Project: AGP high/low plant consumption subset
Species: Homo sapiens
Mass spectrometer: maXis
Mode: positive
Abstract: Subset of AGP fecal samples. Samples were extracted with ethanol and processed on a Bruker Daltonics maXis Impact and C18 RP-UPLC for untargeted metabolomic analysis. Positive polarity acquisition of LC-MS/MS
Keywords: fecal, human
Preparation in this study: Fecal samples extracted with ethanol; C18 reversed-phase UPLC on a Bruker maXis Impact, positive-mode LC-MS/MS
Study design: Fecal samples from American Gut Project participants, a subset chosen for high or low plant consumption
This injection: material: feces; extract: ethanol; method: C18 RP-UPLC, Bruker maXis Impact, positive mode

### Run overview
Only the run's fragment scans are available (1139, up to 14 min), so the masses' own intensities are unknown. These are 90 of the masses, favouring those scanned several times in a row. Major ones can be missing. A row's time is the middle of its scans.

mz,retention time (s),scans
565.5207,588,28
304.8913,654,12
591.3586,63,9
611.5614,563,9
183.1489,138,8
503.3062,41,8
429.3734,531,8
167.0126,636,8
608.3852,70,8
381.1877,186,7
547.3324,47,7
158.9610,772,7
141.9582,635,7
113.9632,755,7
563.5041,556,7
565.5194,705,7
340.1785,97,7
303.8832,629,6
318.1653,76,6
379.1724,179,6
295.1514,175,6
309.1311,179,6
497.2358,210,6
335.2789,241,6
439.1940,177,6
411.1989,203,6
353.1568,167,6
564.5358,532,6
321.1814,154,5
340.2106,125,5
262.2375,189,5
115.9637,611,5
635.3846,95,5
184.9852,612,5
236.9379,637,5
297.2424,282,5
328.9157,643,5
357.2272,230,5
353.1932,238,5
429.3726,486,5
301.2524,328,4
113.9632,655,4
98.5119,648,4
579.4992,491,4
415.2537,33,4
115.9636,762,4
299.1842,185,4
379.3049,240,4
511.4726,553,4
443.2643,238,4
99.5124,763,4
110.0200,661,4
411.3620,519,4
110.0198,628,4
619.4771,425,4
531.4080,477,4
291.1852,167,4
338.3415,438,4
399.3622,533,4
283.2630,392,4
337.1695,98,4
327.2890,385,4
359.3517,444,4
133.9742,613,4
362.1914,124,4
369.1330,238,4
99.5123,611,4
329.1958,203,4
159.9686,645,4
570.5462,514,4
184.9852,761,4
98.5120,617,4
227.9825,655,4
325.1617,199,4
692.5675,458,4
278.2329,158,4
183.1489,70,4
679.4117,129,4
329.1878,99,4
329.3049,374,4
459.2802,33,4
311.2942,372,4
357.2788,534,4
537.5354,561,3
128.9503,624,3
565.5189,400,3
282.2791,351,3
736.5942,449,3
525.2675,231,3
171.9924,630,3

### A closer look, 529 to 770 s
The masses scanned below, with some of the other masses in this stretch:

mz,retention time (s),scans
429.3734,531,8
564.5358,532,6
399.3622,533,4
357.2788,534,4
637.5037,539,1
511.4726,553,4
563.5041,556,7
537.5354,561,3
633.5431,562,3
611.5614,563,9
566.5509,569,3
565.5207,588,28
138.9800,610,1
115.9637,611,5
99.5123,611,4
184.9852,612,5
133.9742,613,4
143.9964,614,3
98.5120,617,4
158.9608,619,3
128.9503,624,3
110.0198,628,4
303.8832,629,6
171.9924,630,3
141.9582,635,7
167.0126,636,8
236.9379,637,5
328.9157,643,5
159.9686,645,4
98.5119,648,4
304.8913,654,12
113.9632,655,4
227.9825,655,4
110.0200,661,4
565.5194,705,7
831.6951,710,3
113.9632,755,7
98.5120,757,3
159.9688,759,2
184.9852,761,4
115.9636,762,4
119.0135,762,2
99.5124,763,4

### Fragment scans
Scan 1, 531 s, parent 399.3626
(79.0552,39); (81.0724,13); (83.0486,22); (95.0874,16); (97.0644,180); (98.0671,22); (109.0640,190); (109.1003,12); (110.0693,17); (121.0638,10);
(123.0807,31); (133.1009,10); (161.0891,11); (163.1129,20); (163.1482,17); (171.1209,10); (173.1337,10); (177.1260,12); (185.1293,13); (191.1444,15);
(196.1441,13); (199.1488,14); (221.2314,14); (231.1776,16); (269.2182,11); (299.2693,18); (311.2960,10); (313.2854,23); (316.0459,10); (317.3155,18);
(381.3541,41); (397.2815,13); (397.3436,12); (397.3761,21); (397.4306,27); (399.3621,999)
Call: Assigned ions: 123.0807 C8H11O+, 109.0640 C7H9O+, 97.0644 C6H9O+, 83.0486 C5H7O+. Ion C28H47O+, likely [M+H]+ of C28H46O; structure open.
Possible structures for C28H46O [M+H]+ (probability):
CCC(C)CCCC(C)C1CCC2C3CCC4=CC(=O)CCC4(C)C3CCC12C, p=0.22
campest-4-en-3-one, CC(C)C(C)CCC(C)C1CCC2C3CCC4=CC(=O)CCC4(C)C3CCC12C, p=0.16
CCC(CCCC(C)C)C1CCC2C3CCC4=CC(=O)CCC4(C)C3CCC12C, p=0.05
CC(C)CCCC(C)C1CCC2C3C(C)CC4=CC(=O)CCC4(C)C3CCC12C, p=0.04
not listed, p=0.53

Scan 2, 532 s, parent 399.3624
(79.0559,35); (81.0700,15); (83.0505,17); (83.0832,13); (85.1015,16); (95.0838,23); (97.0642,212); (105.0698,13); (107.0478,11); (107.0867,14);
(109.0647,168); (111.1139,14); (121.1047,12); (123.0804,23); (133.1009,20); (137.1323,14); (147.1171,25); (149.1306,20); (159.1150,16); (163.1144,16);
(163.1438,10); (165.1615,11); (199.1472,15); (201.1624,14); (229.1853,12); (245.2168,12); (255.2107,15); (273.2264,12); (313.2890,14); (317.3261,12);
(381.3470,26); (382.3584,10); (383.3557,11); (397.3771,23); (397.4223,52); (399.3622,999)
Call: Tentatively campest-4-en-3-one, CC(C)C(C)CCC(C)C1CCC2C3CCC4=CC(=O)CCC4(C)C3CCC12C (C28H46O, [M+H]+).
Possible structures for C28H46O [M+H]+ (probability):
campest-4-en-3-one, CC(C)C(C)CCC(C)C1CCC2C3CCC4=CC(=O)CCC4(C)C3CCC12C, p=0.65
CCC(C)CCCC(C)C1CCC2C3CCC4=CC(=O)CCC4(C)C3CCC12C, p=0.03
not listed, p=0.32

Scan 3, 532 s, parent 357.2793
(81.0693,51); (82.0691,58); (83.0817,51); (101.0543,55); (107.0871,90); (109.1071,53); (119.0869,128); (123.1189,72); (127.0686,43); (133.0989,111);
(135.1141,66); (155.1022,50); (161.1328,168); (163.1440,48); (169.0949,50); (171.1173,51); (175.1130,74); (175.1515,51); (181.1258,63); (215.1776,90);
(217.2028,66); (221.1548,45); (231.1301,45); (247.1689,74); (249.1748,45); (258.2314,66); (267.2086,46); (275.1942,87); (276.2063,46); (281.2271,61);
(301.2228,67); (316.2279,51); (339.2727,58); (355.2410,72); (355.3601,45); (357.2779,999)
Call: Fragment formulas: 247.1689 C16H23O2+, 161.1328 C12H17+. Ion formula probably C24H37O2+.

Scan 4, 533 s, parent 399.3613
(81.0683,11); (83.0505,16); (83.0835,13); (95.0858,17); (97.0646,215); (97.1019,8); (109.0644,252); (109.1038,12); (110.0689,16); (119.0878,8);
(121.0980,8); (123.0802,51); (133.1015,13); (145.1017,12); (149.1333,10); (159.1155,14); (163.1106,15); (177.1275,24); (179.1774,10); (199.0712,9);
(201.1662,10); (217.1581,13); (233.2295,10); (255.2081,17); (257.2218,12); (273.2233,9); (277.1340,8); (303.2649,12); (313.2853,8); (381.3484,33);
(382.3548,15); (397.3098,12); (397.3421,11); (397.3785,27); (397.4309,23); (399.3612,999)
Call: Assigned ions: 109.0644 C7H9O+, 97.0646 C6H9O+. Ion C28H47O+, likely [M+H]+ of C28H46O; structure open.

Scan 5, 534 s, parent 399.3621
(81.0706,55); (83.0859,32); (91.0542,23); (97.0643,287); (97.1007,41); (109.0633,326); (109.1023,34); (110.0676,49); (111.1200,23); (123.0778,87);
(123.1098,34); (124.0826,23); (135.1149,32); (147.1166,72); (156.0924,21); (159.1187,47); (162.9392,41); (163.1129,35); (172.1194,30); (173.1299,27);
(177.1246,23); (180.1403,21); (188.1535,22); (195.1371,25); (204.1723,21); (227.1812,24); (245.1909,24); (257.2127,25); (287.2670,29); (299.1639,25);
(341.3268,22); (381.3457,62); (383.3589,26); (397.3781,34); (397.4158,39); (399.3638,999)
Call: By mass alone: 147.1166 C11H15+, 97.1007 C7H13+, 97.0643 C6H9O+, 91.0542 C7H7+, 83.0859 C6H11+.

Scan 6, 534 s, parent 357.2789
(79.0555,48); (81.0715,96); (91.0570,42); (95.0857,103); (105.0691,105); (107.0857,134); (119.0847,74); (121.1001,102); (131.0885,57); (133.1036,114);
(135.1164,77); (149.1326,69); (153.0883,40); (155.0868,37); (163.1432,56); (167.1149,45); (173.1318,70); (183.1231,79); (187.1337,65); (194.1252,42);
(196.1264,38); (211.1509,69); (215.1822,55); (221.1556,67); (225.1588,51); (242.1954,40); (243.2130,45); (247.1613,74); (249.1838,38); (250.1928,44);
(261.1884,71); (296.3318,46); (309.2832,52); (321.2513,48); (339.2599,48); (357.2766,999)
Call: Fragments: 135.1164 C10H15+, 121.1001 C9H13+, 119.0847 C9H11+, 107.0857 C8H11+, 105.0691 C8H9+, 95.0857 C7H11+. The ion is C24H37O2+.

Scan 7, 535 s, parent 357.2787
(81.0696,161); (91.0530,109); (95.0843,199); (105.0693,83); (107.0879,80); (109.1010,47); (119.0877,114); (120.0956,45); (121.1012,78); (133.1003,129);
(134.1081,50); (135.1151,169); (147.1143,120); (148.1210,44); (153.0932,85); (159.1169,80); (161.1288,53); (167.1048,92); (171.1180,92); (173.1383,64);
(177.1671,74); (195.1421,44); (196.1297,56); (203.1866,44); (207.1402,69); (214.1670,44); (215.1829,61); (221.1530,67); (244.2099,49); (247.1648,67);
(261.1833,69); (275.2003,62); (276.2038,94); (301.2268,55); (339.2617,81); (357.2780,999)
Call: Assigned product ions: 133.1003 C10H13+, 105.0693 C8H9+, 81.0696 C6H9+. The ion is C24H37O2+.

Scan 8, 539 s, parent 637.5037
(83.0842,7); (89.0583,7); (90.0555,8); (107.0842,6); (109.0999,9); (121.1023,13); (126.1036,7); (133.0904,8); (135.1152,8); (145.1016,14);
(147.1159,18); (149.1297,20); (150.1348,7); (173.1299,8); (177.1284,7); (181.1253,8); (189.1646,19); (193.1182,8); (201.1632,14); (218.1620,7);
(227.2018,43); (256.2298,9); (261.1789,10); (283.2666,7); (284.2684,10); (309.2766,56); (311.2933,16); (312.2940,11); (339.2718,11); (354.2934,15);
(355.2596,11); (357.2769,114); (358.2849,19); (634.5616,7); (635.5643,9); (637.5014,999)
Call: By mass alone: 147.1159 C11H15+.

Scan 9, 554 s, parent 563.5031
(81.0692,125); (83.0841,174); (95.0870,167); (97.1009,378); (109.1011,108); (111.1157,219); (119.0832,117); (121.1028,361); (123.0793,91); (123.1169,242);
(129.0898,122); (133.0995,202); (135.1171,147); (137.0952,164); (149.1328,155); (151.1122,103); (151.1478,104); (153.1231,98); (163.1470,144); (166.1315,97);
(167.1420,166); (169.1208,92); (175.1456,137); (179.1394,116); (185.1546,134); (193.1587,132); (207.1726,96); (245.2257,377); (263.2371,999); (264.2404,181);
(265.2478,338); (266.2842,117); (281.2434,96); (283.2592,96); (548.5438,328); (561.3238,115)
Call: The ion is C36H67O4+. Class: Fatty Acyls.

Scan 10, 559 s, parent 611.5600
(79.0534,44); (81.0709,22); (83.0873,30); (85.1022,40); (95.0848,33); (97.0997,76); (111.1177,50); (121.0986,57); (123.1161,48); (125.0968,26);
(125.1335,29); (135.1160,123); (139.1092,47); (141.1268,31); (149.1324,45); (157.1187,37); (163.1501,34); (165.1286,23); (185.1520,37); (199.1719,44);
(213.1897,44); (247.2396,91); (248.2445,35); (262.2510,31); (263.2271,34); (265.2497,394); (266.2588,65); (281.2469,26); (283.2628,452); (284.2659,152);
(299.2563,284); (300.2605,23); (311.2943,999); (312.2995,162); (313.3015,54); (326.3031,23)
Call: Ion formula probably C38H75O5+. Another ion of the same compound would help confirm this.

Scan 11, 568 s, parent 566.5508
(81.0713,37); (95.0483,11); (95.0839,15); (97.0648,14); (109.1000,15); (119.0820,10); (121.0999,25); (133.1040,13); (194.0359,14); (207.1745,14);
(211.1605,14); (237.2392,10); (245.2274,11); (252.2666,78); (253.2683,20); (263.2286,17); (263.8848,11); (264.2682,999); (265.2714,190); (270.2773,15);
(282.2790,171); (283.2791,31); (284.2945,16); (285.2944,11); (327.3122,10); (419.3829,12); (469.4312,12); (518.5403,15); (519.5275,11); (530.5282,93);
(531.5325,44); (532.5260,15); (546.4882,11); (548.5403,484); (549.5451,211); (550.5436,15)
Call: Fragment formulas: 548.5403 C36H70NO2+, 264.2682 C18H34N+. Cer 18:1;O2/18:0, C36H71NO3, [M+H]+; ceramide by its class-specific fragments.

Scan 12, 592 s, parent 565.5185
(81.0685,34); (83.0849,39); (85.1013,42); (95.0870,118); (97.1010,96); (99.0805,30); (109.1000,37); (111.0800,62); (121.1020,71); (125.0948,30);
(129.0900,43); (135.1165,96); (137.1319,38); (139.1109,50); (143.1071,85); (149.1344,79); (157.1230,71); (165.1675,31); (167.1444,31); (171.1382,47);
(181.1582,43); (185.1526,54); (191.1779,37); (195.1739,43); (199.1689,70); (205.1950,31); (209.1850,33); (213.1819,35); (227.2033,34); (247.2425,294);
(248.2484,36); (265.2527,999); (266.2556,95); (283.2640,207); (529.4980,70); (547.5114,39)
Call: The ion is C36H69O4+.

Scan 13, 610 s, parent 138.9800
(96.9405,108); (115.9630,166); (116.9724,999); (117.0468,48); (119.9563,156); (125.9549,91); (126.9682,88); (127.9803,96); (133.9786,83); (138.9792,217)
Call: Reads as inorganic or metal-containing ion.

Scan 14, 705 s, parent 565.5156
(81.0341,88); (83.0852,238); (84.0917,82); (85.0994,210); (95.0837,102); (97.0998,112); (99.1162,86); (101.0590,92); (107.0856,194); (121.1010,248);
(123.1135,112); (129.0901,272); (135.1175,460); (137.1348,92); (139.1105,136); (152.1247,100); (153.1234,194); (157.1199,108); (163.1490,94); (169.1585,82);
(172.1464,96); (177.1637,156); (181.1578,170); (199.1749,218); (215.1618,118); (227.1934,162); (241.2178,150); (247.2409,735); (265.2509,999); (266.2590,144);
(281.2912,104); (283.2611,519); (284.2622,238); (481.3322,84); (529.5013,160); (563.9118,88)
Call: Assigned product ions: 265.2509 C18H33O+, 247.2409 C18H31+, 135.1175 C10H15+, 129.0901 C7H13O2+. The ion is C36H69O4+.

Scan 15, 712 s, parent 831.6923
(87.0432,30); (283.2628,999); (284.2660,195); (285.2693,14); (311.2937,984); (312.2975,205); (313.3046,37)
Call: Ion formula probably C48H95O10+. Another ion of the same compound would help confirm this.

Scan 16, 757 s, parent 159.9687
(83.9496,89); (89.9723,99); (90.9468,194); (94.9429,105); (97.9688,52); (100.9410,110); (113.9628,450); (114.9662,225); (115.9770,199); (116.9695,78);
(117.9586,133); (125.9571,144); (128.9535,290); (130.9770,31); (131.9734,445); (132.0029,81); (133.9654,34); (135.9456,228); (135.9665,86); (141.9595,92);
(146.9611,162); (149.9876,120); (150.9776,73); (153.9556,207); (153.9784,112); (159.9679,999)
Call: Reads as inorganic or metal-containing ion.

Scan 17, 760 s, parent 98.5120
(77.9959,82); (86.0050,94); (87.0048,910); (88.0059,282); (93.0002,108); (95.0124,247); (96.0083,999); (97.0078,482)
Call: Unknown.

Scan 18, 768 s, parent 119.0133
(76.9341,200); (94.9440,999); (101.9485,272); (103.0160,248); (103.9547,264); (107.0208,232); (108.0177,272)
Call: Reads as inorganic or metal-containing ion.

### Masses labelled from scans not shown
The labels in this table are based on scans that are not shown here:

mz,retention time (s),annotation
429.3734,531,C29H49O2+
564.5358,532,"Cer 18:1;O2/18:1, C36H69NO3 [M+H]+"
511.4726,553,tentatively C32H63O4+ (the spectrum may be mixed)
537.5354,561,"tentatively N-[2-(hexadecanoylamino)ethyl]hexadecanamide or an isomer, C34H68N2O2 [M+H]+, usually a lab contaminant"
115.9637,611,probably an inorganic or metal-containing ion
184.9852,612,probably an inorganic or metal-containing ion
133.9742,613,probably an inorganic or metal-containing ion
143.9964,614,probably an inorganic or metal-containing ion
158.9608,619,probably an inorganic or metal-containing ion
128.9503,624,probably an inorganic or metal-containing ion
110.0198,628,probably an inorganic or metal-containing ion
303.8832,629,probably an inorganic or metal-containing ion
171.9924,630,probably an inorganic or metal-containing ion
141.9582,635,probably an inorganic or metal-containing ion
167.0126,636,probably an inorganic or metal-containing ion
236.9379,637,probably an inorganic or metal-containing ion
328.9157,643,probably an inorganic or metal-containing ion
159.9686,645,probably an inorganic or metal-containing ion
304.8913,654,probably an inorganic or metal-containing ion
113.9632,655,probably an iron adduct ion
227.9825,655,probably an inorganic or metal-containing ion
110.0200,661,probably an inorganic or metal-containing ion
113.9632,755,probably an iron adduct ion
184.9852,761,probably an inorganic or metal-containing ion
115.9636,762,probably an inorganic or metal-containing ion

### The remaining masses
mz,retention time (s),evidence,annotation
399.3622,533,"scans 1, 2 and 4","tentatively campest-4-en-3-one, C28H46O [M+H]+"
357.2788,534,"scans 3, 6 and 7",tentatively C24H37O2+
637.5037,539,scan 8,unlabelled
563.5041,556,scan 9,C36H67O4+
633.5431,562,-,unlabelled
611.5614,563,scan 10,tentatively C38H75O5+
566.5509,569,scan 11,"Cer 18:1;O2/18:0, C36H71NO3 [M+H]+"
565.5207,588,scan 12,C36H69O4+
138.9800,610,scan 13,probably an inorganic or metal-containing ion
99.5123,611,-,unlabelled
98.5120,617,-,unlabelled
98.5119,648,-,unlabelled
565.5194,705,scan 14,C36H69O4+
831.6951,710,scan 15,tentatively C48H95O10+
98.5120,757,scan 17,unlabelled
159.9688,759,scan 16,probably an inorganic or metal-containing ion
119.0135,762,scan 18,probably an inorganic or metal-containing ion
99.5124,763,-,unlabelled